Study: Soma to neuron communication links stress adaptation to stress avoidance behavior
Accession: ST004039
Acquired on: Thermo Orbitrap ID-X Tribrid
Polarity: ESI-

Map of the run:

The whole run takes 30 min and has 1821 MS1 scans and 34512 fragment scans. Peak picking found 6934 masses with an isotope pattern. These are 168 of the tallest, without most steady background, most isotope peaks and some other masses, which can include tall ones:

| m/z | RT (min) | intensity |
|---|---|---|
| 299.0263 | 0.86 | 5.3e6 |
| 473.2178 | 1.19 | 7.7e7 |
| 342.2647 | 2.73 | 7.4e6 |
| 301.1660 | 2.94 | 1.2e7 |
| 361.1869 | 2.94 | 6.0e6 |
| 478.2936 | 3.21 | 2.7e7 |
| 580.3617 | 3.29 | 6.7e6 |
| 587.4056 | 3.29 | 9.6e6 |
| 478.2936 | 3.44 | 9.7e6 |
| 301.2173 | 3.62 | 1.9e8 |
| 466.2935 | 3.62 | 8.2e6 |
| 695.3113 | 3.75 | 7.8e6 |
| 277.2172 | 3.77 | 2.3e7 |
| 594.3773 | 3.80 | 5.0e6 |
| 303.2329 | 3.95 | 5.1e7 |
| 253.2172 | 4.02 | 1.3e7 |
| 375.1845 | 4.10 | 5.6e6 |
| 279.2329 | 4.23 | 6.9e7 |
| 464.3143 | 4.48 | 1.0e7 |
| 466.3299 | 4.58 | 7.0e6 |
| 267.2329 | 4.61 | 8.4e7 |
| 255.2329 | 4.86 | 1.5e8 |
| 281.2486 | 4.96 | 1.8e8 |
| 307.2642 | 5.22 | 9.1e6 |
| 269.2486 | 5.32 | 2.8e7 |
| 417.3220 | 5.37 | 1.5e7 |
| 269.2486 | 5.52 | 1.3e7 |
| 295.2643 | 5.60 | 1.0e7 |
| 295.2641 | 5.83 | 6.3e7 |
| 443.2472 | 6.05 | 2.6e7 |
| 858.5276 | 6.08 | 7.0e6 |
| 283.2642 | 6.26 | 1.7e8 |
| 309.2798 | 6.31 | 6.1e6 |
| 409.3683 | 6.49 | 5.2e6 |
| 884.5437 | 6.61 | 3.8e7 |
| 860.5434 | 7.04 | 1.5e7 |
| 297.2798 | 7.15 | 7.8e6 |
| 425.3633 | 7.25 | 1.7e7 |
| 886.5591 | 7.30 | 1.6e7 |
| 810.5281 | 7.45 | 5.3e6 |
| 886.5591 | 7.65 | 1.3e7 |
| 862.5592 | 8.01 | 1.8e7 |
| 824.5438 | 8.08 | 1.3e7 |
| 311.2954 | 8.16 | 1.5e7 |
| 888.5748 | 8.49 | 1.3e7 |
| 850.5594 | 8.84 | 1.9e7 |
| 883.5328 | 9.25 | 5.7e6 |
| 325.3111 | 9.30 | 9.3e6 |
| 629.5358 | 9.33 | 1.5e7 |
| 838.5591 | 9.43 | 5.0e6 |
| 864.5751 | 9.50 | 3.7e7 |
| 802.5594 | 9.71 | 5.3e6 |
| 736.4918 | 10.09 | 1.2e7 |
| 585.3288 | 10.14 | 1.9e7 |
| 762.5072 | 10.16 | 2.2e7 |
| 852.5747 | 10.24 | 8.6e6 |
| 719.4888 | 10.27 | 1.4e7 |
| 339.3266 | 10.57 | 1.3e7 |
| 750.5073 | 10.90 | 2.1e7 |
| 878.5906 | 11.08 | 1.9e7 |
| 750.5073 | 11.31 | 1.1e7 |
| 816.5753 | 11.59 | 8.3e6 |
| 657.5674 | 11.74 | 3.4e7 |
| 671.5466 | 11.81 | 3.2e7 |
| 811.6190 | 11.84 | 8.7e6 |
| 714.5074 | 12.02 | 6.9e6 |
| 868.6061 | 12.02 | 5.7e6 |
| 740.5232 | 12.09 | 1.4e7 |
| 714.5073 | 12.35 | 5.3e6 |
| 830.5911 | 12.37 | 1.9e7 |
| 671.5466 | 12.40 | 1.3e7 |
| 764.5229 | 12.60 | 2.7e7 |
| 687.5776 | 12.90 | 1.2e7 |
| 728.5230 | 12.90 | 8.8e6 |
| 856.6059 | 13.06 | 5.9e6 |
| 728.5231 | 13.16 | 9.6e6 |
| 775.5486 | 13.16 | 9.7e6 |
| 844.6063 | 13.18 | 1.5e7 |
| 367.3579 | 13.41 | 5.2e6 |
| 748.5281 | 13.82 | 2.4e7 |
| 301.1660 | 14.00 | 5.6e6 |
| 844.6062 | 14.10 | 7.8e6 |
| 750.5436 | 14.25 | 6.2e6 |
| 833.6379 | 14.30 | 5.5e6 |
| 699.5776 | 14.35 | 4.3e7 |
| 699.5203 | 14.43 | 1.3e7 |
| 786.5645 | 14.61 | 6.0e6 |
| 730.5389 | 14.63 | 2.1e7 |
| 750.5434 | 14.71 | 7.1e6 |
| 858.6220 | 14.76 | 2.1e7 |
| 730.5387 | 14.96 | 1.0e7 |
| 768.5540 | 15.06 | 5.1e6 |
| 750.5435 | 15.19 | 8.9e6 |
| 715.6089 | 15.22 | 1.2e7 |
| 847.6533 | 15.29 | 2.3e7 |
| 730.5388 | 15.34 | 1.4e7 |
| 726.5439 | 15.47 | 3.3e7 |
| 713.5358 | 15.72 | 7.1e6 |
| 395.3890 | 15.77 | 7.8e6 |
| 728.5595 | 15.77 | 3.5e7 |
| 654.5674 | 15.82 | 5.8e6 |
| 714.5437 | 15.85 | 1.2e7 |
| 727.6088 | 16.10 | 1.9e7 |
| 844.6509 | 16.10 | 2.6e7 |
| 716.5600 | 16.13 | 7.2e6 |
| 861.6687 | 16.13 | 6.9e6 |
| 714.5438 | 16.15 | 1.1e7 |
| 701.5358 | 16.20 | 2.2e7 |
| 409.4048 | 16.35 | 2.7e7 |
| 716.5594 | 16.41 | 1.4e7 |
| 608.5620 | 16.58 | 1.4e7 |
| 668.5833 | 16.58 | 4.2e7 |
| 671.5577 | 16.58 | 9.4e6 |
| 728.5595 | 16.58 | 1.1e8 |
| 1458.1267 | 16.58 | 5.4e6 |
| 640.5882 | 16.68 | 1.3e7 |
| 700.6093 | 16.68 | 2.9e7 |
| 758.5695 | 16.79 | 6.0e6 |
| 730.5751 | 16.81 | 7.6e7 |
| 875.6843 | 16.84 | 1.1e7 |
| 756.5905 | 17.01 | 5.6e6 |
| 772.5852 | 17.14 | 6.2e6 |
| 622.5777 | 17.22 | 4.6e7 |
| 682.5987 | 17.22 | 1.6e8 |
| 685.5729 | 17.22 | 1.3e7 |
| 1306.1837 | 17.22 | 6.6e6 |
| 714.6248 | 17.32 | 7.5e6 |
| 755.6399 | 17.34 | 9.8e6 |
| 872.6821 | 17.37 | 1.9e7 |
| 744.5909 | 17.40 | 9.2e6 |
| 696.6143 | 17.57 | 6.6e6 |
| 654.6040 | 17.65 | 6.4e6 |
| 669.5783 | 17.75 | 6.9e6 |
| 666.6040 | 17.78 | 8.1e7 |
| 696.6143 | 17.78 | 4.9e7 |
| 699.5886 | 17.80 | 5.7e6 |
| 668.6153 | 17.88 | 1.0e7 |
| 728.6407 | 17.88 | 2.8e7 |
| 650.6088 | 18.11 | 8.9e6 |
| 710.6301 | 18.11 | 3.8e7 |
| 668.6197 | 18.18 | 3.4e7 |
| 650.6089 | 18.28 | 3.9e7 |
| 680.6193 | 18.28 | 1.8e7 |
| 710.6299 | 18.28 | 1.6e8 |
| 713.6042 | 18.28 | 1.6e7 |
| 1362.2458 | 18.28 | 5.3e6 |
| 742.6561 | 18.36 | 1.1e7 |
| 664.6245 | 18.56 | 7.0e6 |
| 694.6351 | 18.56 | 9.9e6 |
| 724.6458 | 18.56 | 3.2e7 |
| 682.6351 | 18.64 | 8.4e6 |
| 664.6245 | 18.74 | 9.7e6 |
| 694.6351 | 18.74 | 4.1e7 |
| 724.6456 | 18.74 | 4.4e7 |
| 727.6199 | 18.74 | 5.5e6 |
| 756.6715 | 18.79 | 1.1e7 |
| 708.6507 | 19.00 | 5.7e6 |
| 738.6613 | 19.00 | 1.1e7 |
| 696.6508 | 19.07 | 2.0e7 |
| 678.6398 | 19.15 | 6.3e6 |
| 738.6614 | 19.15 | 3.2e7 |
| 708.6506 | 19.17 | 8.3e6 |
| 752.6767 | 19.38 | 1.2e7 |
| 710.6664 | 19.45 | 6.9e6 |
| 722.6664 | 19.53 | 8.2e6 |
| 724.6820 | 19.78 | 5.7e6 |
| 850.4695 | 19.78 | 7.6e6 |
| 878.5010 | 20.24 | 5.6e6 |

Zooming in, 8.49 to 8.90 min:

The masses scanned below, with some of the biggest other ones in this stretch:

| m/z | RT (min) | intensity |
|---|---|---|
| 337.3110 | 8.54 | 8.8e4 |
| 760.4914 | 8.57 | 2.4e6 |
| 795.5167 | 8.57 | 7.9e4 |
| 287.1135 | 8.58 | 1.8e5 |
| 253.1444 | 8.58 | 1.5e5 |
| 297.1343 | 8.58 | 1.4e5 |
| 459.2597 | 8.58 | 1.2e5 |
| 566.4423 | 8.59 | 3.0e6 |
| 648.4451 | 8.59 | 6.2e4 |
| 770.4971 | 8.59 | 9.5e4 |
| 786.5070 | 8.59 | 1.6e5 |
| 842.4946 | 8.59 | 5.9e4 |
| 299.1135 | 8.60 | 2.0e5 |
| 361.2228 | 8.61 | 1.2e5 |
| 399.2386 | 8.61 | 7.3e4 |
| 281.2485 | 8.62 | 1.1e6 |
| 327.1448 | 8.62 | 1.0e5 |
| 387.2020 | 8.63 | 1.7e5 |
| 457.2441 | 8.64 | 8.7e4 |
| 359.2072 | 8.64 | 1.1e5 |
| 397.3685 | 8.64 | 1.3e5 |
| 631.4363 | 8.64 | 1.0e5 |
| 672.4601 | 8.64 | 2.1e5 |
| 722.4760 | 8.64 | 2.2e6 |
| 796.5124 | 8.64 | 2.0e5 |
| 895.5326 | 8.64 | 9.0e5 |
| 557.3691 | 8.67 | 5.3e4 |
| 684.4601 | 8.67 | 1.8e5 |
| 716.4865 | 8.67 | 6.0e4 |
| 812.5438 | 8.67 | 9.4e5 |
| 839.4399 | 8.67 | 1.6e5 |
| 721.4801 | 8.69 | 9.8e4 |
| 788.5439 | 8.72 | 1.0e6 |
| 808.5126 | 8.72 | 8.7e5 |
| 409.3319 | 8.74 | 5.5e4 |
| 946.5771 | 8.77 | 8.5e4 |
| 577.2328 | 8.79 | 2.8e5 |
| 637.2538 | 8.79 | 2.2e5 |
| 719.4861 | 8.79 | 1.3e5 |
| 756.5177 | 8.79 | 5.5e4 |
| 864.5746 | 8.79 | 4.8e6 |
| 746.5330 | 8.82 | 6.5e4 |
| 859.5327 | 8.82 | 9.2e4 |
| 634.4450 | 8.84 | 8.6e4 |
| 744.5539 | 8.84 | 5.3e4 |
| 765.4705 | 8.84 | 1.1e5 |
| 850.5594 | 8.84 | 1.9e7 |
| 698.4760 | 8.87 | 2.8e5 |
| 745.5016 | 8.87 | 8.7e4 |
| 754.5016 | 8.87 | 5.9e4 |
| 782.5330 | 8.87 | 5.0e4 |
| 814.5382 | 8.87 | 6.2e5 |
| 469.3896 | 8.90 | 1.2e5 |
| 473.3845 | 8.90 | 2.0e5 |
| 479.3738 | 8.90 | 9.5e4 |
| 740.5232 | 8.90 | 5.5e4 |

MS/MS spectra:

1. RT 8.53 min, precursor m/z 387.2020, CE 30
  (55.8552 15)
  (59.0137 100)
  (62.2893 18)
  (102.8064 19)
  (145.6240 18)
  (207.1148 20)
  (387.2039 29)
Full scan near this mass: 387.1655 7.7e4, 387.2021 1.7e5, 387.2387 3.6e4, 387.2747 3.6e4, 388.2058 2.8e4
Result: Ion formula C19H31O8-; adduct and structure open. This scan alone may not settle the call. Confidence 0.97.
Annotated peaks:
- 59.0137 C2H3O2-
- 387.2039 C19H31O8- (precursor)

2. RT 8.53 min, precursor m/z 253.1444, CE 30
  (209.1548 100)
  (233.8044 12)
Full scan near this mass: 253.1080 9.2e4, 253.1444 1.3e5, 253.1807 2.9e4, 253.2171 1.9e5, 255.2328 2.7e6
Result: Likely formula C14H22O4 ([M-H]-, ion C14H21O4-). This scan alone may not settle the call. Confidence 0.82. The spectrum may be mixed.
Candidates for C14H22O4 [M-H]-, with the chance of each:
- C=C1C(=O)OC(CCCCCCCC)C1C(=O)O 0.23
- 4-methyl-2-octyl-5-oxo-2H-furan-3-carboxylic acid, CCCCCCCCC1OC(=O)C(C)=C1C(=O)O 0.03
- none of these 0.74
Annotated peaks:
- 209.1548 C13H21O2- loss of CO2

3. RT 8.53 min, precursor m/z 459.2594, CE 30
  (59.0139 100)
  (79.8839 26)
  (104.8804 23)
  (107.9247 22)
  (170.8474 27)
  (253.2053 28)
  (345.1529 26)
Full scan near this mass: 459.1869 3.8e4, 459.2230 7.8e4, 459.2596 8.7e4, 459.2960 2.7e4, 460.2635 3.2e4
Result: Best ion formula, uncertain: C23H39O9-. This scan alone may not settle the call. The spectrum may be mixed.

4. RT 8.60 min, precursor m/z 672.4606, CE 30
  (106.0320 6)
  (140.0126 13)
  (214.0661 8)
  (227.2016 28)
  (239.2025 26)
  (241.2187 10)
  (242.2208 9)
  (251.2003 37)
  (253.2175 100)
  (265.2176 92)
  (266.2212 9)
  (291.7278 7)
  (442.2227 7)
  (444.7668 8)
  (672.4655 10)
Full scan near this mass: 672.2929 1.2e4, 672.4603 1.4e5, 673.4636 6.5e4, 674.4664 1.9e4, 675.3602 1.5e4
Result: Fragments are those of a phosphatidylethanolamine. Mass fits PE 31:2, C36H68NO8P, as [M-H]-.
Annotated peaks:
- 140.0126 C2H7NO4P-
- 227.2016 C14H27O2-
- 239.2025 C15H27O2-
- 253.2175 C16H29O2-
- 265.2176 C17H29O2-
- 672.4655 C36H67NO8P- (precursor)

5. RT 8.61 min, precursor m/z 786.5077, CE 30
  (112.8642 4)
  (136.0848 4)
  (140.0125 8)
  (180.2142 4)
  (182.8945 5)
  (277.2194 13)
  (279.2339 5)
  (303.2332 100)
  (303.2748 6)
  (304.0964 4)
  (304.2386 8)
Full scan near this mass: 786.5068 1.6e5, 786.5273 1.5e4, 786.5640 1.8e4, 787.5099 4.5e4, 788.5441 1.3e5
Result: phosphatidylethanolamine; PE 20:4_20:4; C45H74NO8P; [M-H]-.
Annotated peaks:
- 140.0125 C2H7NO4P-
- 279.2339 C18H31O2-
- 303.2332 C20H31O2-
- 304.0964 C12H19NO6P-

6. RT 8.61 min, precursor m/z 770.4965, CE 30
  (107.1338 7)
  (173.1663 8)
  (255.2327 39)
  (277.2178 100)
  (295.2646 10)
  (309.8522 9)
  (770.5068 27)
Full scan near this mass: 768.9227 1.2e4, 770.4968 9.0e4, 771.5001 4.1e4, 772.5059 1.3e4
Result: Tentatively the lipid PS 35:3 (C41H74NO10P, [M-H]-). Confidence 0.69.
Annotated peaks:
- 255.2327 C16H31O2-
- 277.2178 C18H29O2-
- 295.2646 C19H35O2-
- 770.5068 C41H73NO10P- (precursor)

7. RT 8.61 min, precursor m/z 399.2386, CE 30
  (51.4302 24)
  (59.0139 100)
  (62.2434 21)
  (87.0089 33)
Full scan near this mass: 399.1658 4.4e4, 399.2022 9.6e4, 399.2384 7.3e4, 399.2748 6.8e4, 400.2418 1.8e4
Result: Ion formula C21H35O7-; adduct and structure open. Confidence 0.99. The spectrum may be mixed.
Annotated peaks:
- 59.0139 C2H3O2-
- 87.0089 C3H3O3-

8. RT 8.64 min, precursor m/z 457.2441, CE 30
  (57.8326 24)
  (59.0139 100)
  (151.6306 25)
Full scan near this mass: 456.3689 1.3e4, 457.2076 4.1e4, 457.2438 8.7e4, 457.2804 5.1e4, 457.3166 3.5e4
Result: Best ion formula, uncertain: C23H37O9-. This scan alone may not settle the call. Confidence 0.71. The spectrum may be mixed.
Annotated peaks:
- 59.0139 C2H3O2-

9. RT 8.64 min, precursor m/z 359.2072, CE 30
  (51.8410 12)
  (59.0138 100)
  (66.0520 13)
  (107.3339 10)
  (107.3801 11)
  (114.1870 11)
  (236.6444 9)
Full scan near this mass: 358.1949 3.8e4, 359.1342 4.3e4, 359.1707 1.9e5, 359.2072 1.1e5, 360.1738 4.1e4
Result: Ion formula C18H31O7-; adduct and structure open. This scan alone may not settle the call. Confidence 0.96. The spectrum may be mixed.
Annotated peaks:
- 59.0138 C2H3O2-

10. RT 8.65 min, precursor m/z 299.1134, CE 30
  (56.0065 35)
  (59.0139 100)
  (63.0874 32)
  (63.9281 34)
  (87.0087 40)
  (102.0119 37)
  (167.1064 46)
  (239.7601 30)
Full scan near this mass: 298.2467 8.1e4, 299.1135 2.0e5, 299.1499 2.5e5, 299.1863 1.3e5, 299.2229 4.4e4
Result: Best ion formula, uncertain: C14H19O7-. This scan alone may not settle the call. Confidence 0.82. The spectrum may be mixed.
Annotated peaks:
- 59.0139 C2H3O2-
- 87.0087 C3H3O3-

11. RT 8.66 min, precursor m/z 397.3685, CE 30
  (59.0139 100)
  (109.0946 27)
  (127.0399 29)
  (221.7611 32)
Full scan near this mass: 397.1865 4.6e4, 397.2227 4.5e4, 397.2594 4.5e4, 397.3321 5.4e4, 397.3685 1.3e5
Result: Best ion formula, uncertain: C25H49O3-. This scan alone may not settle the call. Confidence 0.84. The spectrum may be mixed.
Annotated peaks:
- 59.0139 C2H3O2-

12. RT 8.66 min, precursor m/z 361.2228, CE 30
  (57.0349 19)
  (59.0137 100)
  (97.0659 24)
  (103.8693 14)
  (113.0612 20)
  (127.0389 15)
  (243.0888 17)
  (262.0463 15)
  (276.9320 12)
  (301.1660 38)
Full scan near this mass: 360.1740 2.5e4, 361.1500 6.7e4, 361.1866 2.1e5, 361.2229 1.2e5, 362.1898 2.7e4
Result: Best ion formula, uncertain: C18H33O7-. Confidence 0.62. The spectrum may be mixed.
Annotated peaks:
- 57.0349 C3H5O-
- 59.0137 C2H3O2-
- 97.0659 C6H9O-
- 113.0612 C6H9O2-
- 301.1660 C15H25O6- loss of C3H8O

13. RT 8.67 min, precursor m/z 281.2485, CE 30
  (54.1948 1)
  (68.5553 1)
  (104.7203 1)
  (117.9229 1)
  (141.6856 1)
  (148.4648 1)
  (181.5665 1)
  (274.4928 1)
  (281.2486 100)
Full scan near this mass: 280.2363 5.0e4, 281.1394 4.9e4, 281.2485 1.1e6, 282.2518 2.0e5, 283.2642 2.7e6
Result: Best ion formula, uncertain: C18H33O2-. This scan alone may not settle the call.

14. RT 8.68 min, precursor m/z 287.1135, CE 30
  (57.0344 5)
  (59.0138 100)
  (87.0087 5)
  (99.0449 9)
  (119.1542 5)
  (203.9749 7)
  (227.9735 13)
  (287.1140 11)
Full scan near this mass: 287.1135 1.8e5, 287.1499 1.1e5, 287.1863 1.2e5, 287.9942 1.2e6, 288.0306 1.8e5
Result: Best ion formula, uncertain: C13H19O7-. Confidence 0.56. The spectrum may be mixed.
Annotated peaks:
- 57.0344 C3H5O-
- 59.0138 C2H3O2-
- 87.0087 C3H3O3-
- 99.0449 C5H7O2-
- 287.1140 C13H19O7- (precursor)

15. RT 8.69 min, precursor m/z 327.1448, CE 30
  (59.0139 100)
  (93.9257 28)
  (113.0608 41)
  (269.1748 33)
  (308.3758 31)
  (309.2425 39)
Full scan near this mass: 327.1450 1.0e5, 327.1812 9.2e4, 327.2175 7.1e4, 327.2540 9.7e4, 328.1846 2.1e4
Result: Best ion formula, uncertain: C16H23O7-. This scan alone may not settle the call. Confidence 0.83. The spectrum may be mixed.
Annotated peaks:
- 59.0139 C2H3O2-
- 113.0608 C6H9O2-

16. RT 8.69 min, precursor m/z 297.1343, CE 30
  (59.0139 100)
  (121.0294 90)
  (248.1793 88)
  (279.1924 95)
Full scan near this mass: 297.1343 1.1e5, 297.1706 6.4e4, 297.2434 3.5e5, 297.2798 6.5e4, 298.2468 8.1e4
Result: Best ion formula, uncertain: C15H21O6-. Confidence 0.72. The spectrum may be mixed.
Annotated peaks:
- 59.0139 C2H3O2-
- 121.0294 C7H5O2-

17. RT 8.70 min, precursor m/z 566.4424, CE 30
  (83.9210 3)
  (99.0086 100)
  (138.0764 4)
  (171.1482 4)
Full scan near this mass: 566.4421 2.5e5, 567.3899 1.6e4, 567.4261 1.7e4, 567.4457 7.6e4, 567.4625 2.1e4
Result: Best ion formula, uncertain: C33H60NO6-. Confidence 0.55.
Annotated peaks:
- 99.0086 C4H3O3-

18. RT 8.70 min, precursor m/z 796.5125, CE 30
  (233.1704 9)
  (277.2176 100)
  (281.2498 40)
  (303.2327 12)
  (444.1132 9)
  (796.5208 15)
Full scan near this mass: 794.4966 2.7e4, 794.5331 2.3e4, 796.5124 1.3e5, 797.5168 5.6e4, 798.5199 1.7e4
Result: Best ion formula, uncertain: C43H75NO10P-. Confidence 0.65. Likely class: Glycerophospholipids.
Annotated peaks:
- 277.2176 C18H29O2-
- 303.2327 C20H31O2-
- 796.5208 C43H75NO10P- (precursor)

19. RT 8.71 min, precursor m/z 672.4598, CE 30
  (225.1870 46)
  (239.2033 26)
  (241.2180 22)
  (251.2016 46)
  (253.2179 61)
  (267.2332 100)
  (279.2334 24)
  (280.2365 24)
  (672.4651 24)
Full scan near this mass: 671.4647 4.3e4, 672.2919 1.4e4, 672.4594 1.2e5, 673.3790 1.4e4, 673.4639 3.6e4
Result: Likely formula C36H68NO8P ([M-H]-, ion C36H67NO8P-). Confidence 0.89. Likely class: Glycerophospholipids.
Annotated peaks:
- 225.1870 C14H25O2-
- 241.2180 C15H29O2-
- 251.2016 C16H27O2-
- 253.2179 C16H29O2-
- 267.2332 C17H31O2-
- 279.2334 C18H31O2-
- 672.4651 C36H67NO8P- (precursor)

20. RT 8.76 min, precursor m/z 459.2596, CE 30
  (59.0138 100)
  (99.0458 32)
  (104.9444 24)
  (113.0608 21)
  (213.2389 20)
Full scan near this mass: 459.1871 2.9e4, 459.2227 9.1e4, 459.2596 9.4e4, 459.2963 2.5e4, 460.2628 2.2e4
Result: Best ion formula, uncertain: C23H39O9-. Confidence 0.72. The spectrum may be mixed.
Annotated peaks:
- 59.0138 C2H3O2-
- 99.0458 C5H7O2-
- 113.0608 C6H9O2-

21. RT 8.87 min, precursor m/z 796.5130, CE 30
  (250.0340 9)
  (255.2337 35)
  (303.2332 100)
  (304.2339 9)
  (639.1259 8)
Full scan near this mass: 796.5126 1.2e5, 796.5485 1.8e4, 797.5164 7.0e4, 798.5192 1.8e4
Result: Tentatively the lipid PE 38:5;O2 (C43H76NO10P, [M-H]-). Confidence 0.64.
Annotated peaks:
- 250.0340 C4H13NO9P-
- 255.2337 C16H31O2-
- 303.2332 C20H31O2-

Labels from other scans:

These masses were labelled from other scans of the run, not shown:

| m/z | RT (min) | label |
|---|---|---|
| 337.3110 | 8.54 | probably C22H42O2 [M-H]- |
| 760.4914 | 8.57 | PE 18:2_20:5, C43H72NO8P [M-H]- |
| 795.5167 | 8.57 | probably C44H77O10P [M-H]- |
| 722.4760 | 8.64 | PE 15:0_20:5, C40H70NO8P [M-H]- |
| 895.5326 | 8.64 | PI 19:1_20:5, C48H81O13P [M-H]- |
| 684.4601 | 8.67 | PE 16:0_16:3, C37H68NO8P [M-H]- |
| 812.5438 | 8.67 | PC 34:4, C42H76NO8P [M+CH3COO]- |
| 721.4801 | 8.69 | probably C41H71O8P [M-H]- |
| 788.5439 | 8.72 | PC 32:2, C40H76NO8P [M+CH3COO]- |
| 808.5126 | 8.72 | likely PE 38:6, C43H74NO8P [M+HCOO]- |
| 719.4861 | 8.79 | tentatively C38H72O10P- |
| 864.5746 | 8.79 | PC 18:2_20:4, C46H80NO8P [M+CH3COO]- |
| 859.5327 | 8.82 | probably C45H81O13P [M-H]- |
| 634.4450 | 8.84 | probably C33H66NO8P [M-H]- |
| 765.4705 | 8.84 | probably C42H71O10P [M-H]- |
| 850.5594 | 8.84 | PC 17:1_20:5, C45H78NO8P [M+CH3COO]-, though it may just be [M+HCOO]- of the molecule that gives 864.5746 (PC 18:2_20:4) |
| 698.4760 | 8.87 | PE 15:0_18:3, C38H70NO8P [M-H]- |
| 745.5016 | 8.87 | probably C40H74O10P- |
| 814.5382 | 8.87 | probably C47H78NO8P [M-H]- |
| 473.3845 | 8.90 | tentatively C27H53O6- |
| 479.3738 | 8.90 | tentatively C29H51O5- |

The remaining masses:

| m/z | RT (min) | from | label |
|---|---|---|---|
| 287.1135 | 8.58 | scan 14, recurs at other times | tentatively C13H19O7- (the spectrum may be mixed) (perhaps background, or a peak's tail) |
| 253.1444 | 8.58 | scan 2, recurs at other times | probably C14H22O4 [M-H]- (the spectrum may be mixed) (perhaps background, or a peak's tail) |
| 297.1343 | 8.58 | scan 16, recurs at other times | tentatively C15H21O6- (the spectrum may be mixed) (perhaps background, or a peak's tail) |
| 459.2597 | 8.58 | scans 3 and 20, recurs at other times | tentatively C23H39O9- (the spectrum may be mixed) (perhaps background, or a peak's tail) |
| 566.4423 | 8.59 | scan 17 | tentatively C33H60NO6- |
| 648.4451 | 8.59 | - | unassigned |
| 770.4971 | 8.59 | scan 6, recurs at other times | tentatively PS 35:3, C41H74NO10P [M-H]- (perhaps background, or a peak's tail) |
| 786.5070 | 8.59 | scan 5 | PE 20:4_20:4, C45H74NO8P [M-H]- |
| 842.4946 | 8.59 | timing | probably [M-H+CH3COONa]- of the molecule that gives 760.4914 (PE 18:2_20:5) |
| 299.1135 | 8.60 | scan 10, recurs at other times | tentatively C14H19O7- (the spectrum may be mixed) (perhaps background, or a peak's tail) |
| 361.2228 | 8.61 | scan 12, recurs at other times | tentatively C18H33O7- (the spectrum may be mixed) (perhaps background, or a peak's tail) |
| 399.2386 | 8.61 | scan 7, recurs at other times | C21H35O7- (the spectrum may be mixed) (perhaps background, or a peak's tail) |
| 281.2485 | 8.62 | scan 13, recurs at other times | tentatively C18H33O2- (perhaps background, or a peak's tail) |
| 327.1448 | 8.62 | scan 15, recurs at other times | tentatively C16H23O7- (the spectrum may be mixed) (perhaps background, or a peak's tail) |
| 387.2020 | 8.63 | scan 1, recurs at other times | probably C19H31O8- (perhaps background, or a peak's tail) |
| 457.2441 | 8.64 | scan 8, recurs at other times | tentatively C23H37O9- (the spectrum may be mixed) (perhaps background, or a peak's tail) |
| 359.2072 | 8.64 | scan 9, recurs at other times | probably C18H31O7- (the spectrum may be mixed) (perhaps background, or a peak's tail) |
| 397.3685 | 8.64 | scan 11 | tentatively C25H49O3- (the spectrum may be mixed) |
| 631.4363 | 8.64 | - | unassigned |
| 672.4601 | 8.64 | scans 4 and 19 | PE 31:2, C36H68NO8P [M-H]- |
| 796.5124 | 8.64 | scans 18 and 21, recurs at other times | tentatively PE 38:5;O2, C43H76NO10P [M-H]- (perhaps background, or a peak's tail) |
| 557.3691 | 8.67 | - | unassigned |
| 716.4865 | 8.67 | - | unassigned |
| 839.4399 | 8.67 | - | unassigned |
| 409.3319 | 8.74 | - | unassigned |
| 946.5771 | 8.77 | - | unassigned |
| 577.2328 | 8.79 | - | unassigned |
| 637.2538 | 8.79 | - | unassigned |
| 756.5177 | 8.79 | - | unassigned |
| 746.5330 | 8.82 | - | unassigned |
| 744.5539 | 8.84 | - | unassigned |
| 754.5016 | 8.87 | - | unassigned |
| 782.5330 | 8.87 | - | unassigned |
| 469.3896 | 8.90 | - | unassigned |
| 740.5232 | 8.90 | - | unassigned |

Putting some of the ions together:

- At 8.57 min, 2 masses probably come from one molecule, PE 18:2_20:5 (C43H72NO8P): 760.4914 [M-H]- and 842.4946 [M-H+CH3COONa]-.